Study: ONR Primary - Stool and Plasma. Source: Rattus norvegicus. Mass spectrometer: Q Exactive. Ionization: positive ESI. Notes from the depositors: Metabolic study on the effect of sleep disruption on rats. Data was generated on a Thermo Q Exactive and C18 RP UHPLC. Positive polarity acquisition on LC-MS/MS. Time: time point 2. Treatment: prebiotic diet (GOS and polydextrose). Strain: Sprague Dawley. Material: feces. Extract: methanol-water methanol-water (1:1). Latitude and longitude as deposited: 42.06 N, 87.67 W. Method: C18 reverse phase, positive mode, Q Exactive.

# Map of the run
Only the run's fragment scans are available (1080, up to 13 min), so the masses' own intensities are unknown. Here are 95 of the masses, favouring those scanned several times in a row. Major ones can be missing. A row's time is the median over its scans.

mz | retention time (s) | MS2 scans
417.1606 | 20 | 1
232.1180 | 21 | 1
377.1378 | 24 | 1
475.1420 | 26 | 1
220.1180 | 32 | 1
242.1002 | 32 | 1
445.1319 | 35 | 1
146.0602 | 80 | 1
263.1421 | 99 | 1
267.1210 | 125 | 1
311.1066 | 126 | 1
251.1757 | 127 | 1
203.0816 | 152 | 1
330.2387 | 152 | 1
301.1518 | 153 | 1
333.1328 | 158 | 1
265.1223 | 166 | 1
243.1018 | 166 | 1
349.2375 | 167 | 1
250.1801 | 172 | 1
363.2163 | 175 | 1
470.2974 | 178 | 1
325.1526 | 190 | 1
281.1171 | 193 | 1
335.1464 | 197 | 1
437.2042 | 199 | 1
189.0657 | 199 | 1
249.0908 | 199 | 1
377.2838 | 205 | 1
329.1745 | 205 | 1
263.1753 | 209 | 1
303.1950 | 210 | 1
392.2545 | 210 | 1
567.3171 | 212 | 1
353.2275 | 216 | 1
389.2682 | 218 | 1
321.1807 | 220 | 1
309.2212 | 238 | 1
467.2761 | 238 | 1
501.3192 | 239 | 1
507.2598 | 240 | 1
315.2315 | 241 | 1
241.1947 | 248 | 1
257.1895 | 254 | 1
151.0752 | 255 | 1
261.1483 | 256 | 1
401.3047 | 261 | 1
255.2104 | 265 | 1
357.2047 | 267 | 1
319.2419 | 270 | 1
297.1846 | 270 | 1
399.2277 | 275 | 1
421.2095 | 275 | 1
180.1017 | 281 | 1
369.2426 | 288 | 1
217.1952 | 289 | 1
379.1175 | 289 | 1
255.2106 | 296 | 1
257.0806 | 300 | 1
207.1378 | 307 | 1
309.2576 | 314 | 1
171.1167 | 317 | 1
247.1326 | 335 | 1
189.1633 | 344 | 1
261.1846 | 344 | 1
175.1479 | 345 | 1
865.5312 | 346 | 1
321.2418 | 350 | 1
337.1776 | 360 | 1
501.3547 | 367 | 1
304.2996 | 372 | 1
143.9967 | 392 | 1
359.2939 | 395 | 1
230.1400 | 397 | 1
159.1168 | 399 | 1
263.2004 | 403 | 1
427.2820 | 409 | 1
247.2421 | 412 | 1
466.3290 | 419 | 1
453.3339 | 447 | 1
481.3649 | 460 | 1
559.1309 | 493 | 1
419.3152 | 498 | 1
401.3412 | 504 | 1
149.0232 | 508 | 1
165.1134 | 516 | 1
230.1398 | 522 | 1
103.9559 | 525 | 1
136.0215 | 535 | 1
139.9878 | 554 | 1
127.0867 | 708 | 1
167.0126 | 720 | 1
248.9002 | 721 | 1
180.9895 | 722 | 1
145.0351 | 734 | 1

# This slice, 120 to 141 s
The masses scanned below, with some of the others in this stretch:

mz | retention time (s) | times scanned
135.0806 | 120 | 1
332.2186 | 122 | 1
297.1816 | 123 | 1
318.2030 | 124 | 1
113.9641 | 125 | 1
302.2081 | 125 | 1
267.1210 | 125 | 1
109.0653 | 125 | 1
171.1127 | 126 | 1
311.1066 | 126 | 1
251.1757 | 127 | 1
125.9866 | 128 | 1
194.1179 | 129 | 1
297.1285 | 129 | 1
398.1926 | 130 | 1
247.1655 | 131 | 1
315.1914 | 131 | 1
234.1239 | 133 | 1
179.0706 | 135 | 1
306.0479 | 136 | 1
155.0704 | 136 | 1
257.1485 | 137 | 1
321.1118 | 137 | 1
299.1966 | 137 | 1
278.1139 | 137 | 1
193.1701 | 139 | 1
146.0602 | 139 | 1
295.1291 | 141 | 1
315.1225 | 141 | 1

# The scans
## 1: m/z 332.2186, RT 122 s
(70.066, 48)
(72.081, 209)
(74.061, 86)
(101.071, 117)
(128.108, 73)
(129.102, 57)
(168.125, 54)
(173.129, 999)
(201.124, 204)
C15H30N3O5+; most likely C15H29N3O5 as [M+H]+. No structure assigned. Class: Carboxylic acids and derivatives.
Candidates for C15H29N3O5 [M+H]+, with the chance of each: Thr-Val-Leu, CC(C)CC(NC(=O)C(NC(=O)C(N)C(C)O)C(C)C)C(=O)O: 21% | Thr-Val-Ile, CCC(C)C(NC(=O)C(NC(=O)C(N)C(C)O)C(C)C)C(=O)O: 9% | not listed: 70%
Fragment ions: 70.066 C4H8N+ | 72.081 C4H10N+ | 74.061 C3H8NO+ | 101.071 C4H9N2O+ | 128.108 C7H14NO+ | 129.102 C6H13N2O+ | 173.129 C8H17N2O2+ (C7H13NO3 lost) | 201.124 C9H17N2O3+ (C6H13NO2 lost)

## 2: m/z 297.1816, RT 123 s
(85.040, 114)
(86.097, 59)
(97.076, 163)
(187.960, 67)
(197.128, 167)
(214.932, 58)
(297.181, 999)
Ion formula probably C15H25N2O4+. This scan alone may not settle the call.
Fragment ions: 85.040 C3H5N2O+ | 86.097 C5H12N+ | 97.076 C5H9N2+ | 197.128 C10H17N2O2+ (C5H8O2 lost) | 297.181 precursor

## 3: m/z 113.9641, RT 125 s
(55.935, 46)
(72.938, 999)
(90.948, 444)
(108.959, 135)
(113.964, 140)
Likely iron adduct ion: FeC2H4NO+.

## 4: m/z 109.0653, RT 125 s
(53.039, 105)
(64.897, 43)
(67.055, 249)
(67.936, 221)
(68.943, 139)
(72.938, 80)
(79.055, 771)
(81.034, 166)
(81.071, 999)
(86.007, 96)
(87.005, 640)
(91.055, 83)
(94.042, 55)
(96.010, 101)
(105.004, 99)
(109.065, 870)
Precursor loses CO to 81.071, C2H4 to 81.034, CH2O to 79.055, C2H2O to 67.055. Formula: undetermined. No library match.

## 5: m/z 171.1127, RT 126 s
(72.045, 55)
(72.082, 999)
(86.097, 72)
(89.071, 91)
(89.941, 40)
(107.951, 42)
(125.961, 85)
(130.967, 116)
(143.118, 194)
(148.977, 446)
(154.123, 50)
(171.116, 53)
C8H15N2O2+; most likely C8H14N2O2 as [M+H]+. No structure assigned. Class: Carboxylic acids and derivatives.
Candidates for C8H14N2O2 [M+H]+, with the chance of each: 2-methyl-5-propan-2-yl-2,5-dihydropyrazine-3,6-diol, CC1N=C(O)C(C(C)C)N=C1O: 35% | not listed: 65%
Fragment ions: 72.045 C3H6NO+ (C5H9NO lost) | 72.082 C4H10N+ (C4H5NO2 lost) | 86.097 C5H12N+ (C3H3NO2 lost) | 89.071 C3H9N2O+ (C5H6O lost) | 143.118 C7H15N2O+ (CO lost)

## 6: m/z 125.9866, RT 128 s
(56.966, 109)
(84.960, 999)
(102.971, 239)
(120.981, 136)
Likely calcium adduct ion: CaC3H4NO2+.

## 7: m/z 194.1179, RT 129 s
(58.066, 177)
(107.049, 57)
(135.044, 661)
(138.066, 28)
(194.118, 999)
[M]+ of C11H16NO2; best candidate, uncertain: (4-carboxyphenyl)methyl-trimethylazanium, C[N+](C)(C)Cc1ccc(C(=O)O)cc1.
Candidates for C11H16NO2 [M]+, with the chance of each: (4-carboxyphenyl)methyl-trimethylazanium, C[N+](C)(C)Cc1ccc(C(=O)O)cc1: 58% | (3-carboxyphenyl)methyl-trimethylazanium, C[N+](C)(C)Cc1cccc(C(=O)O)c1: 6% | not listed: 36%
Fragment ions: 58.066 C3H8N+ (C8H8O2 lost) | 107.049 C7H7O+ (C4H9NO lost) | 135.044 C8H7O2+ (C3H9N lost) | 194.118 precursor

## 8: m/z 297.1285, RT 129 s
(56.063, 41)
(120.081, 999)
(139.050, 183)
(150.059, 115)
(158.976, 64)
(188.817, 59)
Low-mass fragments fit 139.050 C6H7N2O2+, 120.081 C8H10N+. Often a marker: 120.081 (phenylalanine immonium); isomers are possible. Formula: undetermined. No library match.

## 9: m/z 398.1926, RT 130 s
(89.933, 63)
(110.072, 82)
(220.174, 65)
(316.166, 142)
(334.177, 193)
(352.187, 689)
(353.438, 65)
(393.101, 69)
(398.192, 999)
Ion formula probably C18H28N3O7+.
Fragment ions: 110.072 C5H8N3+ | 316.166 C17H22N3O3+ | 334.177 C17H24N3O4+ (CH2O2 + H2O lost) | 352.187 C17H26N3O5+ (CH2O2 lost) | 398.192 precursor

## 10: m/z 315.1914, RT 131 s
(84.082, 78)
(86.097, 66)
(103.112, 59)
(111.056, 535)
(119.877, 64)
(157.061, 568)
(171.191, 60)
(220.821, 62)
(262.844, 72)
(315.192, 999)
Ion formula probably C15H27N2O5+. This ion alone may not settle the call.
Fragment ions: 84.082 C5H10N+ | 86.097 C5H12N+ | 103.112 C6H15O+ | 111.056 C5H7N2O+ | 157.061 C6H9N2O3+ (C9H18O2 lost) | 315.192 precursor

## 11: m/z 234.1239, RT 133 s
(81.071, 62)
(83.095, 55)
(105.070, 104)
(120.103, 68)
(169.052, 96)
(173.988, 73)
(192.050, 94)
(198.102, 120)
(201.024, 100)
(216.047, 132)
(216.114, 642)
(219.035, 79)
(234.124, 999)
Ion formula probably C12H16N3O2+.
Fragment ions: 81.071 C6H9+ (C6H7N3O2 lost) | 105.070 C8H9+ (C4H7N3O2 lost) | 169.052 C11H7NO+• | 198.102 C12H12N3+ (2 H2O lost) | 216.114 C12H14N3O+ (H2O lost) | 234.124 precursor

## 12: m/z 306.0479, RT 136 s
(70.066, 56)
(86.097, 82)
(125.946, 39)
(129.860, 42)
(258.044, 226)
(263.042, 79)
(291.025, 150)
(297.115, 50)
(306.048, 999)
Precursor loses HNCO to 263.042, CH4S to 258.044. Formula: undetermined. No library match.

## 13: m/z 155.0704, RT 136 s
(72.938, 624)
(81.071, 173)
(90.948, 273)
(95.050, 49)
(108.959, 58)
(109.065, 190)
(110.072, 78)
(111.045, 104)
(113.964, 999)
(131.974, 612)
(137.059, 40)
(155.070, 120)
The ion is C8H11O3+. Much of the strong signal is not assigned to this ion.

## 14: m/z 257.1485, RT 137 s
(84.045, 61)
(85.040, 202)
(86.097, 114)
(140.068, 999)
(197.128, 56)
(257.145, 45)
Low-mass fragments fit 86.097 C5H12N+, 84.045 C4H6NO+. Formula: undetermined. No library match.

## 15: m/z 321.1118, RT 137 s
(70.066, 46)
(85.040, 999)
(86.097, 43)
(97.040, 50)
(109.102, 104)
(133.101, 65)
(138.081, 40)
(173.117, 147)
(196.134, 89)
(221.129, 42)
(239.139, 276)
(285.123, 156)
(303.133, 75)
Low-mass fragments fit 133.101 C10H13+, 109.102 C8H13+, 97.040 C4H5N2O+, 85.040 C3H5N2O+. Formula: undetermined. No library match.

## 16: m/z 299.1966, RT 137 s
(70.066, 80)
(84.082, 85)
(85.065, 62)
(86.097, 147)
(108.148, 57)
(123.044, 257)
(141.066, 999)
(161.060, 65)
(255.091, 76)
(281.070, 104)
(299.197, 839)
Ion formula probably C15H27N2O4+. This ion alone may not settle the call.
Fragment ions: 70.066 C4H8N+ | 84.082 C5H10N+ | 85.065 C5H9O+ | 86.097 C5H12N+ | 123.044 C7H7O2+ (C8H20N2O2 lost) | 141.066 C6H9N2O2+ (C9H18O2 lost) | 161.060 C10H9O2+ | 299.197 precursor

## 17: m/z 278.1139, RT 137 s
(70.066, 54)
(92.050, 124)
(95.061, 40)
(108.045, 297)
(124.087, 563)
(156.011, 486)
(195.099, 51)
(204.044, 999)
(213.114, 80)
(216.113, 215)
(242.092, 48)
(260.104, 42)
The ion is C13H16N3O4+. This scan alone may not settle the call. Much of the strong signal is not assigned to this ion.

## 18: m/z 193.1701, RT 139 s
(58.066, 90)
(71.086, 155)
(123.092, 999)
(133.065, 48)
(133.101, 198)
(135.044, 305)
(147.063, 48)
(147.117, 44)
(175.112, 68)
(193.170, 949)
Ion formula probably C12H21N2+.
Fragment ions: 58.066 C3H8N+ (C9H13N lost) | 71.086 C5H11+ (C7H10N2 lost) | 123.092 C7H11N2+ (C5H10 lost) | 133.101 C10H13+ (C2H8N2 lost) | 147.117 C11H15+ (CH6N2 lost) | 193.170 precursor

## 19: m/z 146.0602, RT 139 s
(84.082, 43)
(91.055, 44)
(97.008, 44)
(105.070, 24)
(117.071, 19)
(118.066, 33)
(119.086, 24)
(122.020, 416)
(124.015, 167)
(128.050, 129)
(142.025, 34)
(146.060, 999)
The ion is C9H8NO+.

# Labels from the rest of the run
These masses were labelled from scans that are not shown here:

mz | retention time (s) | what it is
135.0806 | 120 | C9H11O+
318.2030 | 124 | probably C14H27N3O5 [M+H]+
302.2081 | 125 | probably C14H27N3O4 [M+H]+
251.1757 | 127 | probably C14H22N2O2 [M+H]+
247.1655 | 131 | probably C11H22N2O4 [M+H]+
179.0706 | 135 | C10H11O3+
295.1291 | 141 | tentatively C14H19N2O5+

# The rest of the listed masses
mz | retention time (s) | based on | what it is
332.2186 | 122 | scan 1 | probably C15H29N3O5 [M+H]+
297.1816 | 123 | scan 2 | tentatively C15H25N2O4+
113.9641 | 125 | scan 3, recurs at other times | probably an iron adduct ion (perhaps background, or a peak's tail)
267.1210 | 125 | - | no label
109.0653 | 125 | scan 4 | no label
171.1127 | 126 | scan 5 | probably C8H14N2O2 [M+H]+
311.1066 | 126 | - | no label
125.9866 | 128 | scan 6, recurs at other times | probably a calcium adduct ion (perhaps background, or a peak's tail)
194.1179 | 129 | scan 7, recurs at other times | tentatively (4-carboxyphenyl)methyl-trimethylazanium, C11H16NO2 [M]+, usually a lab contaminant (perhaps background, or a peak's tail)
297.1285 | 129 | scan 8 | no label
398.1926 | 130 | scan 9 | tentatively C18H28N3O7+
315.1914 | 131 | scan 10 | tentatively C15H27N2O5+
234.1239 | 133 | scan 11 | tentatively C12H16N3O2+
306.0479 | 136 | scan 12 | no label
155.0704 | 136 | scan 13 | probably C8H11O3+ (the spectrum may be mixed)
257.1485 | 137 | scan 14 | no label
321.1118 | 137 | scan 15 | no label
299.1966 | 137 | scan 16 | tentatively C15H27N2O4+
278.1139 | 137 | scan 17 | probably C13H16N3O4+ (the spectrum may be mixed)
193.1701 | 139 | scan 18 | tentatively C12H21N2+
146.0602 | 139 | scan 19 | probably C9H8NO+
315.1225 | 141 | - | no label